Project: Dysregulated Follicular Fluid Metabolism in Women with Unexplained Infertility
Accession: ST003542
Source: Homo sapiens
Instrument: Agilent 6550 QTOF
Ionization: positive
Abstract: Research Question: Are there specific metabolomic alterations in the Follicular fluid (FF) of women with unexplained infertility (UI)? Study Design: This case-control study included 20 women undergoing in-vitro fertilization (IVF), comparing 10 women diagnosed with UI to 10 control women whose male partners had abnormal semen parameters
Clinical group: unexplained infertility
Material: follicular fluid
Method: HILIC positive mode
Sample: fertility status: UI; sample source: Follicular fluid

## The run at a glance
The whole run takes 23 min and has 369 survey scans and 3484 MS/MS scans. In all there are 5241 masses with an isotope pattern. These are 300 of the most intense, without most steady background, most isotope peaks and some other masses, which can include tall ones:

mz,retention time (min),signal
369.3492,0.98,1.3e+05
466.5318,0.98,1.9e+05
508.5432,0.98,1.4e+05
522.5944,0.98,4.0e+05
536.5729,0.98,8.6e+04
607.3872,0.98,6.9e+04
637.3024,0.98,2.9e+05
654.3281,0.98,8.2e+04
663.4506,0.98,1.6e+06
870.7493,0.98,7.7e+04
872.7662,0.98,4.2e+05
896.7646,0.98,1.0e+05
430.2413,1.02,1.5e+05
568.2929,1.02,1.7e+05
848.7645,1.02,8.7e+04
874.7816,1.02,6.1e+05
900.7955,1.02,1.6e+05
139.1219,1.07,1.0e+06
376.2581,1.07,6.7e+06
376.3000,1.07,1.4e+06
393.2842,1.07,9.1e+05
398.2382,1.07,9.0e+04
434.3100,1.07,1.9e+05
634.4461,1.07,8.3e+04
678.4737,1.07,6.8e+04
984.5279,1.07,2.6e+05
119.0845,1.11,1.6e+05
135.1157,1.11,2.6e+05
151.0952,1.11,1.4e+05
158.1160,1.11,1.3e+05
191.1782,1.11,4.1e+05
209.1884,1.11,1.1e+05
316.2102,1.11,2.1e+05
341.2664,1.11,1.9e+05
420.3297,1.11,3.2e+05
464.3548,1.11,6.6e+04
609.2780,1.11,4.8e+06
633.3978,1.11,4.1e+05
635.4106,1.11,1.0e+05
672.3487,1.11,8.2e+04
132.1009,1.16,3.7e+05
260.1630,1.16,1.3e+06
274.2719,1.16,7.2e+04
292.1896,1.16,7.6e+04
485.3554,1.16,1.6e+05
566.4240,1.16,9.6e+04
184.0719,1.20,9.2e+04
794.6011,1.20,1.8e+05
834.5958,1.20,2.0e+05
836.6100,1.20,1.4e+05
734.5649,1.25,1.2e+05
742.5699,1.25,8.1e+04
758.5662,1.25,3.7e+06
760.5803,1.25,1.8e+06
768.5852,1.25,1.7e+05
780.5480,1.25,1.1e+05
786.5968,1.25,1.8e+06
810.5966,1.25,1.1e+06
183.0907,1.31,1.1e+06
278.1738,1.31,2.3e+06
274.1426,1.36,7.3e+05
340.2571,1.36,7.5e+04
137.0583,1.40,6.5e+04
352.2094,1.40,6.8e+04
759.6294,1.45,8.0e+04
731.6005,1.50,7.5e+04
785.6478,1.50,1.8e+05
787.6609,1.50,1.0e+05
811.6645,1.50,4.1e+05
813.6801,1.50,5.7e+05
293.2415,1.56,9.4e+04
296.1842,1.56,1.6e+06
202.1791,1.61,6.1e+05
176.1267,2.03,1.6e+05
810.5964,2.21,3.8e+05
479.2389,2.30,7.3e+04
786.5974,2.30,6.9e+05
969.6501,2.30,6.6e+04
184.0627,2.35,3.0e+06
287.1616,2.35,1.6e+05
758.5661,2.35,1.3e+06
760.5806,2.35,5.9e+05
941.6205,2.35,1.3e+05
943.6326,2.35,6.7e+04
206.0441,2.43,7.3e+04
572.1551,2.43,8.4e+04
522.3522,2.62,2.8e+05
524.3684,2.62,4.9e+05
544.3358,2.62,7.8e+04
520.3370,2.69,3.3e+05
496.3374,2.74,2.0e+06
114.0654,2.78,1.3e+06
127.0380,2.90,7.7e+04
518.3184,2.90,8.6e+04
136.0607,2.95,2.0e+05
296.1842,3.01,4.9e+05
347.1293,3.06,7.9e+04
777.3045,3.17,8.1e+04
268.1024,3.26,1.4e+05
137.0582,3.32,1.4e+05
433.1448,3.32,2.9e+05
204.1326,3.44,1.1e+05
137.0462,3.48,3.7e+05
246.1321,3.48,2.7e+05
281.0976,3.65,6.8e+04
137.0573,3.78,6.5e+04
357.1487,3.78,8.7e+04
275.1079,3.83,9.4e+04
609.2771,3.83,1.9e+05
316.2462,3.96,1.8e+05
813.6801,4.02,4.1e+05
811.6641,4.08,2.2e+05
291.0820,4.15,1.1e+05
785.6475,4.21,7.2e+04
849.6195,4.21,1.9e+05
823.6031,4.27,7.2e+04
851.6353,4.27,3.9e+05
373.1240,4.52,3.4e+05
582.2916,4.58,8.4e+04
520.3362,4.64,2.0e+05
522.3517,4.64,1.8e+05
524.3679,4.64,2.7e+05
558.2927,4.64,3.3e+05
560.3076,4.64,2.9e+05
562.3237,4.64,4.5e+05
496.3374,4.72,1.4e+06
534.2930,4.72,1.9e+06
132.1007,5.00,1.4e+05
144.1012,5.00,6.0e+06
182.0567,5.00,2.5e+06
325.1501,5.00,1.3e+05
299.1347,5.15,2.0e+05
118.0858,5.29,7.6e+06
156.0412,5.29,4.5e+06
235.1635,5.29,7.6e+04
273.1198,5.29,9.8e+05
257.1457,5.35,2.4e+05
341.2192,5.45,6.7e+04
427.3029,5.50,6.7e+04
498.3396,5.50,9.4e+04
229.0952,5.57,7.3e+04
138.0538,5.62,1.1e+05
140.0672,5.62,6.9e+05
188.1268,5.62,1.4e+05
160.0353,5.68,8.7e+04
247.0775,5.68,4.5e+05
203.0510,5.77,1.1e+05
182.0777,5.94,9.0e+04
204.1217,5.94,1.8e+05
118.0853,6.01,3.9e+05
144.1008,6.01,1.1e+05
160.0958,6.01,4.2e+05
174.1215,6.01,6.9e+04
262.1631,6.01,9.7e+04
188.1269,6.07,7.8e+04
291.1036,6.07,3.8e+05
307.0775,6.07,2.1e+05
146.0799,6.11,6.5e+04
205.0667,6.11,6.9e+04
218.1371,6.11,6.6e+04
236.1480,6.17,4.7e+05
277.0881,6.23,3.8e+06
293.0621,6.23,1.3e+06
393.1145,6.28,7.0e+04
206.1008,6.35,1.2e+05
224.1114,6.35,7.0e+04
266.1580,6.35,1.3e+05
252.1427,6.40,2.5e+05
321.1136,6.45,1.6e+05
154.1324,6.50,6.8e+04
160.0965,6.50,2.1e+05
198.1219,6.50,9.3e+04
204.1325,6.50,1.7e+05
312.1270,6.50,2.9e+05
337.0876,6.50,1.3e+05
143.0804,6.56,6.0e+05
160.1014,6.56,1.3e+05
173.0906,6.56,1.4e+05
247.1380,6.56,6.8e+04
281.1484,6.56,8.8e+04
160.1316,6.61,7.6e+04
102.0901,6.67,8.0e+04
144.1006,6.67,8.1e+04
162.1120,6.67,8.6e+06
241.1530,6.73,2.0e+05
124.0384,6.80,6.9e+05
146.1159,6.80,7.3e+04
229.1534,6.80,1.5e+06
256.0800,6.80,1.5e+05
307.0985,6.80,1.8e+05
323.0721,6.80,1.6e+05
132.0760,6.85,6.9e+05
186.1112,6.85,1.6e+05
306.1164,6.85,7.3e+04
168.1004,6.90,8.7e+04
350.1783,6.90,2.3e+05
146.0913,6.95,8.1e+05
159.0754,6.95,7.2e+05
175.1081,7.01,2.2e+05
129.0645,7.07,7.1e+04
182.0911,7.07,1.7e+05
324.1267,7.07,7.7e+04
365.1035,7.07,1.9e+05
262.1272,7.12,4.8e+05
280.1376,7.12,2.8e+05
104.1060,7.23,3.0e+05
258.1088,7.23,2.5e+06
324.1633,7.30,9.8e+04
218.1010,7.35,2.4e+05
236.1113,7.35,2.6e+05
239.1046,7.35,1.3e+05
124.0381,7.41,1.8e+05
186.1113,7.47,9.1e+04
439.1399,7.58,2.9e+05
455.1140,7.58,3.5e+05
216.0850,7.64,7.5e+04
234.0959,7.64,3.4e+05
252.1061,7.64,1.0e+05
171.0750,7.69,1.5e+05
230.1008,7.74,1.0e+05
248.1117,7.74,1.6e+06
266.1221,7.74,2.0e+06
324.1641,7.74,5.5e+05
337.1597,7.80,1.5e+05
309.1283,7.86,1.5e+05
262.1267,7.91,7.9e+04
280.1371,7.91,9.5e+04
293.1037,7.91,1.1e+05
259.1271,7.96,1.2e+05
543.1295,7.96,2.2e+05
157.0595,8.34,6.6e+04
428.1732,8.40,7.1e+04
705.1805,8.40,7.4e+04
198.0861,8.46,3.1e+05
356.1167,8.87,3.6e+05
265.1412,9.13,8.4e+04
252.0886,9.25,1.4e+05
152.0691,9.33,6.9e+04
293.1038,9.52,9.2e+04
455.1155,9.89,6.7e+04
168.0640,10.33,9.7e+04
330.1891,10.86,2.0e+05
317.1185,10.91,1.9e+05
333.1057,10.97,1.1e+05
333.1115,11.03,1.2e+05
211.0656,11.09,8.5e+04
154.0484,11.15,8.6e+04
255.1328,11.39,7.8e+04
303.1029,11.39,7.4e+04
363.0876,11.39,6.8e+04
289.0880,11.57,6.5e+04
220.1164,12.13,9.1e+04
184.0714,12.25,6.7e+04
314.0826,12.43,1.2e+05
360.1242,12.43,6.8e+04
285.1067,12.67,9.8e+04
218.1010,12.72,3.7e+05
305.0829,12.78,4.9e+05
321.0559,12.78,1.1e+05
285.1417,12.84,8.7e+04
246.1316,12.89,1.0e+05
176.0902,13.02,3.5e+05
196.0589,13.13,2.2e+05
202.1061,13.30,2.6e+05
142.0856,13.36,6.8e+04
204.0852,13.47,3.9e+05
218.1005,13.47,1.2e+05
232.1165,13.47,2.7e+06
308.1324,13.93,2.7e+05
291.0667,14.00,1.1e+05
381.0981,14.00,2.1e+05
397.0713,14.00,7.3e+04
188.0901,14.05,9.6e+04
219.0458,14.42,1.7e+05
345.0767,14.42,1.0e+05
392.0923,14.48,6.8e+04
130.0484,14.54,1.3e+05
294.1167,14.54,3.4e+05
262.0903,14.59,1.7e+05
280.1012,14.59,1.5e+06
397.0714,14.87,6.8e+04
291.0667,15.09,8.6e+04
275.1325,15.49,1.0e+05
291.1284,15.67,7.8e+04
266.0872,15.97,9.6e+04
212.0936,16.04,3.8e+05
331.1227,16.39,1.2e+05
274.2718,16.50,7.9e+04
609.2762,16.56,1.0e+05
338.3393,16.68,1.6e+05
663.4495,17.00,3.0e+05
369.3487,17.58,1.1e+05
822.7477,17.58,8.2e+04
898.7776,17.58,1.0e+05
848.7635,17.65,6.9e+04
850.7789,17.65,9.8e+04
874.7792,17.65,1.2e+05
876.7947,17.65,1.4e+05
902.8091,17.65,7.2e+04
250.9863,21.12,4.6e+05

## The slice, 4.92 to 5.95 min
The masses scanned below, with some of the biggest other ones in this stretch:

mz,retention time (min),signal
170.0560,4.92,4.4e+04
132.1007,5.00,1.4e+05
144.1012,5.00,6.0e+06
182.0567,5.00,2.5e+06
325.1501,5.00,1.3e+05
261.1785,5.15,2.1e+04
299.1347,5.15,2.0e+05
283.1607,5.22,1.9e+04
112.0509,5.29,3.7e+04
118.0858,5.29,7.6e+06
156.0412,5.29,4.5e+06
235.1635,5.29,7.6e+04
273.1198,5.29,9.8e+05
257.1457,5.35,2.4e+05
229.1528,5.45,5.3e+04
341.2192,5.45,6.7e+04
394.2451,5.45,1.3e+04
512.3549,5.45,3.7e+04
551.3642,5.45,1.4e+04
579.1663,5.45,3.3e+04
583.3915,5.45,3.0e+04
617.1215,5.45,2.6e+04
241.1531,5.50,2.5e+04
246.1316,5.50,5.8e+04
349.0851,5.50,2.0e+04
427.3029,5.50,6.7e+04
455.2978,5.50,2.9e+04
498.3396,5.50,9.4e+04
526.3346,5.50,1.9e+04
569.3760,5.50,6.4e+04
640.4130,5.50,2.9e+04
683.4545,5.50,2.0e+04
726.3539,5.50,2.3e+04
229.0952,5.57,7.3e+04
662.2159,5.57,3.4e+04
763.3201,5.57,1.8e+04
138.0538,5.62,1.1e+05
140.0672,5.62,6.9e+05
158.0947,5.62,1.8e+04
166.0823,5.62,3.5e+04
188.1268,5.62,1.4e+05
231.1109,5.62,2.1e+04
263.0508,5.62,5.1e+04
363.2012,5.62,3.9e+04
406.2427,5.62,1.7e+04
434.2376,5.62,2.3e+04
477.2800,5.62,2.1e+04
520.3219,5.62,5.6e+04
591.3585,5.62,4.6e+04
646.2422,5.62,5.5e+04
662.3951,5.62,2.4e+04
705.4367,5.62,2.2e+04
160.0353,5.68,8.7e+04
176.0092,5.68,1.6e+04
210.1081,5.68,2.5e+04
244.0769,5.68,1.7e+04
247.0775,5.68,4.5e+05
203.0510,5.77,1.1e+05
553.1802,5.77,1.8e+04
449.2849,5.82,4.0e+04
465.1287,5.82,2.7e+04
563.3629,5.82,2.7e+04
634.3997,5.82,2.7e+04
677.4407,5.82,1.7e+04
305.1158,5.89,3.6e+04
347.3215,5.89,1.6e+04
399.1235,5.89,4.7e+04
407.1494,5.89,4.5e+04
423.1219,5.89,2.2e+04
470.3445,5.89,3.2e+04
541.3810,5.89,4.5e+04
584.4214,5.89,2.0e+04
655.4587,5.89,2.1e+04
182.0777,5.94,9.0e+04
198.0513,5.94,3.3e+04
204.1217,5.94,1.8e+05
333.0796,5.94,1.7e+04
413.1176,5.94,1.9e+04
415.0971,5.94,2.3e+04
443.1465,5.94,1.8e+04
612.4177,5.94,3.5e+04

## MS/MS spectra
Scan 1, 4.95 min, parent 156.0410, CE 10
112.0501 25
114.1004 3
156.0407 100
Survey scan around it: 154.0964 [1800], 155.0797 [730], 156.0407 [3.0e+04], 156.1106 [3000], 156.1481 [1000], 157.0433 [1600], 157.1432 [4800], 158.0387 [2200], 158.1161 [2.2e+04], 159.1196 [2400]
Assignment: Mass differences fit CO2 to 112.0501. Best ion formula, uncertain: C5H11KNO2+. Another ion of the same compound would help confirm this.

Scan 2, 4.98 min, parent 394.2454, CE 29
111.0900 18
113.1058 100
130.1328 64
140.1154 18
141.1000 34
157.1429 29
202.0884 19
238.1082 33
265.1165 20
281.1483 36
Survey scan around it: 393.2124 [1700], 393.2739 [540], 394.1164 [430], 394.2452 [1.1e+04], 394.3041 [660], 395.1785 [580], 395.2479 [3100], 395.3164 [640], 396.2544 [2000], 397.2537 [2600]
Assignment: Fragments with one fitting formula: 157.1429 C7H17N4+, 130.1328 C6H16N3+, 113.1058 C6H13N2+. No confident formula. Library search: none.

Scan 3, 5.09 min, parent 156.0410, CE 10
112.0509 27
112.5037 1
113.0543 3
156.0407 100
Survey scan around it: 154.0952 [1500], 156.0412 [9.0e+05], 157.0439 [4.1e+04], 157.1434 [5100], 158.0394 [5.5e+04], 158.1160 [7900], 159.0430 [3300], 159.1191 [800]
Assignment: Mass differences fit CO2 to 112.0509. Composition C3H11NO4P+; not identified further. A better scan would help confirm this. Confidence 0.98.

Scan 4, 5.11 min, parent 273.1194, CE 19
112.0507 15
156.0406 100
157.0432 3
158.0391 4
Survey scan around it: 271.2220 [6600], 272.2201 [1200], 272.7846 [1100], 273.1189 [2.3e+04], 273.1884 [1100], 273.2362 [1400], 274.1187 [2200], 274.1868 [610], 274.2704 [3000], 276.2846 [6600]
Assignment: Elutes with scan 1, and the two masses fit one molecule, C5H11NO2, as [M+K]+ there and [2M+K]+ here. The ion is then C10H22KN2O4+.

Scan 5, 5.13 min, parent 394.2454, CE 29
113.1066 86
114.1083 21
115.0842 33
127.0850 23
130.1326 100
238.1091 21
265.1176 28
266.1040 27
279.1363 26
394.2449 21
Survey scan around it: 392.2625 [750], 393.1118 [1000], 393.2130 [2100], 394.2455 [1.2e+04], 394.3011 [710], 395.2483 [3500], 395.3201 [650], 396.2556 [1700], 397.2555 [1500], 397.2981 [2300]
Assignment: Fragments with one fitting formula: 130.1326 C6H16N3+, 127.0850 C6H11N2O+, 113.1066 C6H13N2+. Tentative formulas, best first: C16H36N5O4S+, score 0.19. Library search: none.

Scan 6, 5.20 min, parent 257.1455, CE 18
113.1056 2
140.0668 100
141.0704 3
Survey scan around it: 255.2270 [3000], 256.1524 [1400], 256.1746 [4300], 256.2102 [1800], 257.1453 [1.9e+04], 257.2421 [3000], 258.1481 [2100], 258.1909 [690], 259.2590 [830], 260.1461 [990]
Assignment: This mass peaks at the same time as that of scan 1, and together they fit one molecule, C5H11NO2, as [M+K]+ there and [2M+Na]+ here. So this ion is probably C10H22N2NaO4+.

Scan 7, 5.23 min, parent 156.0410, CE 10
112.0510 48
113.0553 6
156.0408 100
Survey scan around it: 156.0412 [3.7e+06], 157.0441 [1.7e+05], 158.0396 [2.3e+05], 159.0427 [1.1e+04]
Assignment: Composition C3H11NO4P+; not identified further. Confidence 1.00.

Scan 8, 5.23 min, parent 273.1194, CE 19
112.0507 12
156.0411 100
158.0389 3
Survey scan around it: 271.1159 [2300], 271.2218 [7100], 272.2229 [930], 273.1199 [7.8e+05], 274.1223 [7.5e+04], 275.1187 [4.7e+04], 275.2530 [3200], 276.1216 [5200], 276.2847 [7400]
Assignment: This mass peaks at the same time as that of scan 1, and the two masses fit one molecule, C5H11NO2, as [M+K]+ there and [2M+K]+ here. So this ion is probably C10H22KN2O4+.

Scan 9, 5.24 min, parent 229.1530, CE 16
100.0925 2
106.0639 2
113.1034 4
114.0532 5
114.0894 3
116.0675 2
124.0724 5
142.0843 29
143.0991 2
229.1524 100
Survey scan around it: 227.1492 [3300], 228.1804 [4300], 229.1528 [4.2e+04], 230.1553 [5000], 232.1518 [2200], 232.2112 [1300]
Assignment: [M]+ of C11H21N2O3; best candidate, uncertain: Tmap, CC(C(=O)N1CCCC1C(=O)[O-])[N+](C)(C)C. A better scan would help confirm this. Confidence 0.63.
Candidates for C11H20N2O3 [M]+, with the chance of each:
- 0.63 Tmap, CC(C(=O)N1CCCC1C(=O)[O-])[N+](C)(C)C
- 0.37 not listed

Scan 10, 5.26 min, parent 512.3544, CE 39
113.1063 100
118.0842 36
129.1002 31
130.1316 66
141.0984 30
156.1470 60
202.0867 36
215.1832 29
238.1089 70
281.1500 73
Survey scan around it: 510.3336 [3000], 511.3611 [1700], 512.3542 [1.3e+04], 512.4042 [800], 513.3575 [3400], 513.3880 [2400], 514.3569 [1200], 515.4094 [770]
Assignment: Fragments with one fitting formula: 113.1063 C6H13N2+. No confident formula. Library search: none.

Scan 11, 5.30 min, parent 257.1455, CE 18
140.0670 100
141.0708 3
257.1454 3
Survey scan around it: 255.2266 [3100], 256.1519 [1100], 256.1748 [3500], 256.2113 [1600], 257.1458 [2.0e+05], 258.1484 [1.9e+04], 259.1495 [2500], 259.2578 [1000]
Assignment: This mass peaks at the same time as that of scan 1, and together they fit one molecule, C5H11NO2, as [M+K]+ there and [2M+Na]+ here. The ion is then C10H22N2NaO4+.

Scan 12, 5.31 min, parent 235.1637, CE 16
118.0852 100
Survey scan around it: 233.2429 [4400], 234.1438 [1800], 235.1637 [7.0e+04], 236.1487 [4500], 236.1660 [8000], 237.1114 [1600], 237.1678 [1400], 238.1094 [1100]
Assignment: This mass peaks at the same time as that of scan 1, and together they fit one molecule, C5H11NO2, as [M+K]+ there and [2M+H]+ here. That would make the ion C10H23N2O4+.

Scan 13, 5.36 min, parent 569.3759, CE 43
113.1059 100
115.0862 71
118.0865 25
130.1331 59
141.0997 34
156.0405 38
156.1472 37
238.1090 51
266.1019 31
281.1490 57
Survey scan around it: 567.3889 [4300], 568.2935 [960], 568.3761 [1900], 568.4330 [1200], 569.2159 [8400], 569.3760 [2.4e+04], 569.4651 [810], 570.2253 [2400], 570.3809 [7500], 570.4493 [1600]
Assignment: Fragments with one fitting formula: 113.1059 C6H13N2+. No confident formula. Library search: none.

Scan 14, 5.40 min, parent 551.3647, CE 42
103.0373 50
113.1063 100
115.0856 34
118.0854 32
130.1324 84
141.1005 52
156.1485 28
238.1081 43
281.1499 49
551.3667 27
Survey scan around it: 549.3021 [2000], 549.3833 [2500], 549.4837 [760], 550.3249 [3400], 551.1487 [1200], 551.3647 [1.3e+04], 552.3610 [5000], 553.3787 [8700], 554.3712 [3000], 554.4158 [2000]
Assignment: Fragments with one fitting formula: 141.1005 C7H13N2O+, 130.1324 C6H16N3+, 118.0854 C5H12NO2+, 115.0856 C5H11N2O+, 113.1063 C6H13N2+. No confident formula. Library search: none.

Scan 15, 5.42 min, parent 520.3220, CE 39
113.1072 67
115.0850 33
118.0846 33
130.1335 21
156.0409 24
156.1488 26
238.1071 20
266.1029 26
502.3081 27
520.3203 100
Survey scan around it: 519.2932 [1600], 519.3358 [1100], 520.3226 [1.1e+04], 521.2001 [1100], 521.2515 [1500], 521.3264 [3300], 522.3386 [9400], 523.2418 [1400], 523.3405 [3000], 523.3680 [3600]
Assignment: Fragments with one fitting formula: 118.0846 C5H12NO2+, 115.0850 C5H11N2O+. No confident formula. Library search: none.

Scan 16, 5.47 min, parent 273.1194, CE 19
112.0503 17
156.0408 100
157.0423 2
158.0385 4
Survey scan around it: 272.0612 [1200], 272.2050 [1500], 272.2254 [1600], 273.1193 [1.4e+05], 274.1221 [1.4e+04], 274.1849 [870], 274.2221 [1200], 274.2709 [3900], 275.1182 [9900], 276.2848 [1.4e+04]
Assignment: This mass peaks at the same time as that of scan 1, and together they fit one molecule, C5H11NO2, as [M+K]+ there and [2M+K]+ here. So this ion is probably C10H22KN2O4+.

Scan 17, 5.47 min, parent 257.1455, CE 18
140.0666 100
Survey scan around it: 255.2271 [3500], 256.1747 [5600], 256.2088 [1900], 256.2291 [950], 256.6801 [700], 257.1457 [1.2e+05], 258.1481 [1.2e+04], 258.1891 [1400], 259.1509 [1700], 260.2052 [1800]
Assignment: This mass peaks at the same time as that of scan 1, and together they fit one molecule, C5H11NO2, as [M+K]+ there and [2M+Na]+ here. So this ion is probably C10H22N2NaO4+.

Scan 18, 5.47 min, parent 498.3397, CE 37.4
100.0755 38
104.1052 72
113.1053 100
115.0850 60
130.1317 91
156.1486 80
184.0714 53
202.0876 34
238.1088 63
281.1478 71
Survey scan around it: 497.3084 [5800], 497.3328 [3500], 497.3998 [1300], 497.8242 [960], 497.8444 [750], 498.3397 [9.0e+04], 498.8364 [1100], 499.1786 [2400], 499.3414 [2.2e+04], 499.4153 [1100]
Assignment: No confident formula. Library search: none.

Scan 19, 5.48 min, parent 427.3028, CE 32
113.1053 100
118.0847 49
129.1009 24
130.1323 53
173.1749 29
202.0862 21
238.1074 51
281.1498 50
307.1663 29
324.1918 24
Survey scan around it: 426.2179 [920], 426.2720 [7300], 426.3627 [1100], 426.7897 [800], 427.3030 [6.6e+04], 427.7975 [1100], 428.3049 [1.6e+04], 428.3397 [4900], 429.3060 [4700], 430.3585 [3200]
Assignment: Fragments with one fitting formula: 130.1323 C6H16N3+, 129.1009 C6H13N2O+, 118.0847 C5H12NO2+. No confident formula. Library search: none.

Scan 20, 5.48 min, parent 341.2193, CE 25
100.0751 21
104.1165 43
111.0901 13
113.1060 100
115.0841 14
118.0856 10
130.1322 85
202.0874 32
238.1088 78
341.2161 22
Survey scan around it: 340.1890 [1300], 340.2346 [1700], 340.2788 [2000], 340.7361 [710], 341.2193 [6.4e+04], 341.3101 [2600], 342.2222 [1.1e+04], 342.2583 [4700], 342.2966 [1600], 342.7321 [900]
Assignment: Fragments with one fitting formula: 130.1322 C6H16N3+, 113.1060 C6H13N2+, 100.0751 C5H10NO+. No confident formula. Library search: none.

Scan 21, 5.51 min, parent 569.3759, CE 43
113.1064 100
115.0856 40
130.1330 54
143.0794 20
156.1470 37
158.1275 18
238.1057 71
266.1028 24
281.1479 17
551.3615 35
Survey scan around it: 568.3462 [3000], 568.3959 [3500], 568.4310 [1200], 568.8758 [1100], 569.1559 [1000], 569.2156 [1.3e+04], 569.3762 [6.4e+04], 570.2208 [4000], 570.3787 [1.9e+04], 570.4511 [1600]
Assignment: Fragments with one fitting formula: 158.1275 C7H16N3O+, 130.1330 C6H16N3+, 115.0856 C5H11N2O+, 113.1064 C6H13N2+. No confident formula. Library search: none.

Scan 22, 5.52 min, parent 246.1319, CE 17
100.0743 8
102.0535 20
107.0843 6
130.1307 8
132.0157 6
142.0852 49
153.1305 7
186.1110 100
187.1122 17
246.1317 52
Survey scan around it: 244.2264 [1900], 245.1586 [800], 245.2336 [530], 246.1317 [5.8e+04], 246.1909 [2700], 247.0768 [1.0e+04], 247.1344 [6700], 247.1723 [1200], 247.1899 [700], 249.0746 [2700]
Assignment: Mass differences fit C2H4O2 to 186.1110. Best ion formula, uncertain: C11H20NO5+. Confidence 0.69.

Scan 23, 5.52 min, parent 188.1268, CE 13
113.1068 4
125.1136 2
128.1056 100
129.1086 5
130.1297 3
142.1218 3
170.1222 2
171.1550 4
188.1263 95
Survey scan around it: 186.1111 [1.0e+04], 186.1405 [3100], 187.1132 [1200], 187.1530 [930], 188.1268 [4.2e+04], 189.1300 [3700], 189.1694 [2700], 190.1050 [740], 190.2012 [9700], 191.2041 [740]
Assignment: Mass differences fit C2H4O2 to 128.1056. Best ion formula, uncertain: C9H18NO3+. This spectrum alone may not be enough to confirm it. Confidence 0.79.
Candidates for C9H17NO3 [M+H]+, with the chance of each:
- 0.51 2-amino-4-oxononanoic acid, CCCCCC(=O)CC(N)C(=O)O
- 0.49 not listed

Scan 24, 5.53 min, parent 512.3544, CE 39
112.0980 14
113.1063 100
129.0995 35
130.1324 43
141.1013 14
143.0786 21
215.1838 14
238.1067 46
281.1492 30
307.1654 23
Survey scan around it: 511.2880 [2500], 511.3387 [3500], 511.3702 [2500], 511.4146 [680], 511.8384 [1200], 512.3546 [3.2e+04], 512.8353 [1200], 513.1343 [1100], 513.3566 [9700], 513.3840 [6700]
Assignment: Fragments with one fitting formula: 130.1324 C6H16N3+, 113.1063 C6H13N2+. No confident formula. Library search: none.

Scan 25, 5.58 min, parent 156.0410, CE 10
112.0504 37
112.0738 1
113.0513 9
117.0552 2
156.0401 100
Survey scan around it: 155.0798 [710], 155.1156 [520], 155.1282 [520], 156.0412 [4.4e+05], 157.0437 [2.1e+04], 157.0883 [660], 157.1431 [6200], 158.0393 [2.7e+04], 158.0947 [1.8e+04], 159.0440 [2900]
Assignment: Composition C3H11NO4P+; not identified further. Confidence 0.95.

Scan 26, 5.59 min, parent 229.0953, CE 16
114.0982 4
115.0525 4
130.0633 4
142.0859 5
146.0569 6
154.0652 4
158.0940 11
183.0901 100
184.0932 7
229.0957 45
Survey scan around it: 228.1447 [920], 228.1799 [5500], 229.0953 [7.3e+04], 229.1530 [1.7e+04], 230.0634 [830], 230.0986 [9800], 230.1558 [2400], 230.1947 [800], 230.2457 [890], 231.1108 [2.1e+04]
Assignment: Mass differences fit CH2O2 to 183.0901. Best ion formula, uncertain: C13H13N2O2+. This spectrum alone may not be enough to confirm it. Confidence 0.82.
Candidates for C13H12N2O2 [M+H]+, with the chance of each:
- 0.40 CC1=NC(C(=O)O)Cc2c1[nH]c1ccccc21
- 0.60 not listed

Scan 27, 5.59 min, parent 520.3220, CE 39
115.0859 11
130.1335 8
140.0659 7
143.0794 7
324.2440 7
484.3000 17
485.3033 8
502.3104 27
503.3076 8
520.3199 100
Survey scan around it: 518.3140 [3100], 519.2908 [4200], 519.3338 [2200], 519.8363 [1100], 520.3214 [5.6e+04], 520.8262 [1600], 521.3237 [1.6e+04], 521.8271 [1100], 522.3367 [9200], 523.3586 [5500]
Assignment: Mass differences fit H2O to 502.3104, 2 H2O to 484.3000. Fragments with one fitting formula: 115.0859 C5H11N2O+. No confident formula. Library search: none.

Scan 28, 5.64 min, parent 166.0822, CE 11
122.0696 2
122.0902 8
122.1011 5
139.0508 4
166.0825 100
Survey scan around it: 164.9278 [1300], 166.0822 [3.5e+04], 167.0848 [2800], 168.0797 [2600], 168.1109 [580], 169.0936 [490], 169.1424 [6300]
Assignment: Best ion formula, uncertain: C7H13NNaO2+. A better scan would help confirm this.

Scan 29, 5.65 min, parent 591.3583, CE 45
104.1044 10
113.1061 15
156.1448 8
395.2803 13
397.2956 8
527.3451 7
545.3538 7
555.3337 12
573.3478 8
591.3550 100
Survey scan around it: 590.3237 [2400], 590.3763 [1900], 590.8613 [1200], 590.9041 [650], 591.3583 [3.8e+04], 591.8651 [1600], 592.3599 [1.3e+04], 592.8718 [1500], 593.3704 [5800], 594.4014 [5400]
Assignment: Fragments with one fitting formula: 113.1061 C6H13N2+. No confident formula. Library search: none.

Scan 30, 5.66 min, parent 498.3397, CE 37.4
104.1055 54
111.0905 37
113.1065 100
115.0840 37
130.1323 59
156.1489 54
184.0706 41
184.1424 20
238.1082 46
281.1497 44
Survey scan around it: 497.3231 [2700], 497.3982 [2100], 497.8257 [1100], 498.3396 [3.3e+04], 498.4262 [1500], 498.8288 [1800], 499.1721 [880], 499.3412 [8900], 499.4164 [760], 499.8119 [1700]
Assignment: Fragments with one fitting formula: 130.1323 C6H16N3+, 113.1065 C6H13N2+, 111.0905 C6H11N2+. No confident formula. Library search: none.

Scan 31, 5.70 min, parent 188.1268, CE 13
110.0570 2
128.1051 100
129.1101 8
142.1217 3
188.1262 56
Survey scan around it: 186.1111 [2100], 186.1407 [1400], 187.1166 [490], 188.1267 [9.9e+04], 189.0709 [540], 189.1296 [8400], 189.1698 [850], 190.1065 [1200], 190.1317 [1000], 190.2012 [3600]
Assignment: Mass differences fit C2H4O2 to 128.1051. Ion C9H18NO3+, likely [M+H]+ of C9H17NO3; structure open. Confidence 0.85.

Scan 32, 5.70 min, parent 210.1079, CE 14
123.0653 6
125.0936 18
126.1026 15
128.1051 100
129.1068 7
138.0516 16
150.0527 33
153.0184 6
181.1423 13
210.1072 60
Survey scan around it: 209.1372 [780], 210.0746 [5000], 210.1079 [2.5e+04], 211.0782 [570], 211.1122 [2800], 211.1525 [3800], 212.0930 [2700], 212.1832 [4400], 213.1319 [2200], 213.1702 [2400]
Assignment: Appears at about the same time as scan 31, and the two masses fit one molecule, C9H17NO3, as [M+H]+ there and [M+Na]+ here. So this ion is probably C9H17NNaO3+.

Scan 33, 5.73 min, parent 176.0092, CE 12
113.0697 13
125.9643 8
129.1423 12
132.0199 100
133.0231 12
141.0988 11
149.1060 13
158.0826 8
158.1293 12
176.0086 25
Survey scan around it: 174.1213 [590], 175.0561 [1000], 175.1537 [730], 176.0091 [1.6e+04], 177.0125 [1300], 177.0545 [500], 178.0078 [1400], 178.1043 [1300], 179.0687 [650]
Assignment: Mass differences fit CO2 to 132.0199. Tentative formulas, best first: C5H7NO4P+, score 0.09. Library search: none.

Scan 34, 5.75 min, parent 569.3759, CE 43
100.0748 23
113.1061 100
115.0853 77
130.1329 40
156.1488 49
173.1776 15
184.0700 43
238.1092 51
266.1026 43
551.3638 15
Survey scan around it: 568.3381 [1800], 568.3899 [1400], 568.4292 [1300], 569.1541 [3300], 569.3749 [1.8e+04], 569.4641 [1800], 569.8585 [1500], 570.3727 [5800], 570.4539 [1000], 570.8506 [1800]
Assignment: Mass differences fit H2O to 551.3638. Fragments with one fitting formula: 130.1329 C6H16N3+, 115.0853 C5H11N2O+, 113.1061 C6H13N2+, 100.0748 C5H10NO+. No confident formula. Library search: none.

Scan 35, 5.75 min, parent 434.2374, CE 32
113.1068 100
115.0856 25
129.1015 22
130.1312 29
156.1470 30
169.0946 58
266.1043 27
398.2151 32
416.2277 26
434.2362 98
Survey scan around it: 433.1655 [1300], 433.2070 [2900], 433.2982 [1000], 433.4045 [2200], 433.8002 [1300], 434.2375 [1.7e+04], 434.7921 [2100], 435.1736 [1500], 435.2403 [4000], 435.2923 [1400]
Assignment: Mass differences fit 2 H2O to 398.2151. Fragments with one fitting formula: 115.0856 C5H11N2O+. No confident formula. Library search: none.

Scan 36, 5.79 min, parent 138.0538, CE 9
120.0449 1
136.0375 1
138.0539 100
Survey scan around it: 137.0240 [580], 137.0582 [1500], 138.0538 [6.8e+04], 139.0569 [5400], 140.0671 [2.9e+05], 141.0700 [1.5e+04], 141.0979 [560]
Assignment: Composition C7H8NO2+; not identified further. A better scan would help confirm this.

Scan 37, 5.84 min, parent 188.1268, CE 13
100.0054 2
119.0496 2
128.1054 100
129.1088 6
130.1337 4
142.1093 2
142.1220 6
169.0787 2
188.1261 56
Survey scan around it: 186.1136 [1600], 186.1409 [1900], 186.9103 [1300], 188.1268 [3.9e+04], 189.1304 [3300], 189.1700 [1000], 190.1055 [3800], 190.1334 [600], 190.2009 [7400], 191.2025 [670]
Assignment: Mass differences fit C2H4O2 to 128.1054. Ion C9H18NO3+, likely [M+H]+ of C9H17NO3; structure open. A better scan would help confirm this. Confidence 0.78.

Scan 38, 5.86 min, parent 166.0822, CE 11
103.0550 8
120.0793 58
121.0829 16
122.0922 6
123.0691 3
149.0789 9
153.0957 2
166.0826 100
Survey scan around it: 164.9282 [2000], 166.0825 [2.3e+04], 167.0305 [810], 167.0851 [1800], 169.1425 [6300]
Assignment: Mass differences fit CO2 to 122.0922. No confident formula. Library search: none.

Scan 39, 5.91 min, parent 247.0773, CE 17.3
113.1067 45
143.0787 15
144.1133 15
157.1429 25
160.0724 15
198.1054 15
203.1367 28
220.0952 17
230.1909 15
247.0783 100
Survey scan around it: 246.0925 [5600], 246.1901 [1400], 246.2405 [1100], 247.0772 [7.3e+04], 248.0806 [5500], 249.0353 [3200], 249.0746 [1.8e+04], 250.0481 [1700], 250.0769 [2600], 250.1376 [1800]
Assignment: No confident formula. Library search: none.

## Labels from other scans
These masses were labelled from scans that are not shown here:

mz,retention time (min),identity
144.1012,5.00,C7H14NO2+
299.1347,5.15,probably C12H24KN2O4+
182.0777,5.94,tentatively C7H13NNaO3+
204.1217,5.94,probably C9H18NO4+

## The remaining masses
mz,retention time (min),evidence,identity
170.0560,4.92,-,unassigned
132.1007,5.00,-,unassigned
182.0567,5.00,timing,probably [M+K]+ of the molecule that gives 144.1012 (C7H13NO2)
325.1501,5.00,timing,probably [2M+K]+ of the molecule that gives 144.1012 (C7H13NO2)
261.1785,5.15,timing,probably [M+H]+ of the molecule that gives 299.1347 (C12H24N2O4)
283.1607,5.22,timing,probably [M+Na]+ of the molecule that gives 299.1347 (C12H24N2O4)
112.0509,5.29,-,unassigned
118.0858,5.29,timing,probably [M+H]+ of the molecule that gives 156.0412 (tentatively C5H11NO2)
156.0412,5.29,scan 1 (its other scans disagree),"tentatively C5H11KNO2+, which with 118.0858, 235.1635, 257.1457 and 273.1198 fits [M+K]+ of C5H11NO2"
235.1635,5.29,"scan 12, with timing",probably [2M+H]+ of the molecule that gives 156.0412 (tentatively C5H11NO2)
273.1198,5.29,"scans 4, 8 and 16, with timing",probably [2M+K]+ of the molecule that gives 156.0412 (tentatively C5H11NO2)
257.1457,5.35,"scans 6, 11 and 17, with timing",probably [2M+Na]+ of the molecule that gives 156.0412 (tentatively C5H11NO2)
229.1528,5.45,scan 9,"tentatively Tmap, C11H21N2O3 [M]+"
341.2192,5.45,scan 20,unassigned
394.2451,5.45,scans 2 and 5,unassigned
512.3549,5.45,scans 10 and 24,unassigned
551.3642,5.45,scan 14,unassigned
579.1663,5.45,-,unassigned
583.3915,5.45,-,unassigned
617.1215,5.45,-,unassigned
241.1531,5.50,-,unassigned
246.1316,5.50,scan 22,tentatively C11H20NO5+
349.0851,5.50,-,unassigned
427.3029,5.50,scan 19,unassigned
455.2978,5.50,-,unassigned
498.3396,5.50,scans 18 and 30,unassigned
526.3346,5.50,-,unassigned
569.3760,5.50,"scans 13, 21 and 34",unassigned
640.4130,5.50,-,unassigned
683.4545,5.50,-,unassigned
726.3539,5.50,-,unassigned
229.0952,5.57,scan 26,tentatively C13H13N2O2+
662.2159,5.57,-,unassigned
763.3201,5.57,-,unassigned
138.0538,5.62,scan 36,"probably C7H8NO2+, which with 160.0353 and 176.0092 fits [M+H]+ of C7H7NO2"
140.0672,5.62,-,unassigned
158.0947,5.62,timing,probably an in-source fragment of the molecule that gives 229.0952 (tentatively C13H13N2O2+)
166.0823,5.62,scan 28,tentatively C7H13NNaO2+
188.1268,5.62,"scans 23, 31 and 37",probably C9H17NO3 [M+H]+
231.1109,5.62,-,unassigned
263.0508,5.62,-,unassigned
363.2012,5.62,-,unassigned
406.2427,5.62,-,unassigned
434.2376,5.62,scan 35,unassigned
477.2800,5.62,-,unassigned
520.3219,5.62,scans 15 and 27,unassigned
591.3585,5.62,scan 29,unassigned
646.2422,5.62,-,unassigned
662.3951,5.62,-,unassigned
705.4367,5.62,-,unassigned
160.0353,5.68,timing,probably [M+Na]+ of the molecule that gives 138.0538 (C7H7NO2)
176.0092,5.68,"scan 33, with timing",probably [M+K]+ of the molecule that gives 138.0538 (C7H7NO2)
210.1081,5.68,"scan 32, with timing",probably [M+Na]+ of the molecule that gives 188.1268 (C9H17NO3)
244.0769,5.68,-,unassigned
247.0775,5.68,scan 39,unassigned
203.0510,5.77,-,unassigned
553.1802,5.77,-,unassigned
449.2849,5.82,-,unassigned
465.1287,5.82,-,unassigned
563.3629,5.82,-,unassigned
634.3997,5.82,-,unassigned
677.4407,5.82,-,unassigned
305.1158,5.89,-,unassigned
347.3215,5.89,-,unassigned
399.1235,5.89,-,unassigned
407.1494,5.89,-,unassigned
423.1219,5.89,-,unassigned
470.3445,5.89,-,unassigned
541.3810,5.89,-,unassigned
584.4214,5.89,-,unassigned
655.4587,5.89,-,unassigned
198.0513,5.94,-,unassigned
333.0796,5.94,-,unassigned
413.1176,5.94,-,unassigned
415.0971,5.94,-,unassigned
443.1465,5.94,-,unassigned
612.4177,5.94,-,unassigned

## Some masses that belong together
- At 5.00 min, 3 masses probably come from one molecule, C7H13NO2: 144.1012 [M+H]+, 182.0567 [M+K]+ and 325.1501 [2M+K]+.
- At 5.15 min, 3 masses probably come from one molecule, C12H24N2O4: 299.1347 [M+K]+, 261.1785 [M+H]+ and 283.1607 [M+Na]+.
- At 5.29 min, 5 masses probably come from one molecule, C5H11NO2: 156.0412 [M+K]+, 118.0858 [M+H]+, 235.1635 [2M+H]+, 257.1457 [2M+Na]+ and 273.1198 [2M+K]+.
- At 5.62 min, 2 masses probably come from one molecule, C9H17NO3: 188.1268 [M+H]+ and 210.1081 [M+Na]+.
- At 5.62 min, 3 masses probably come from one molecule, C7H7NO2: 138.0538 [M+H]+, 160.0353 [M+Na]+ and 176.0092 [M+K]+.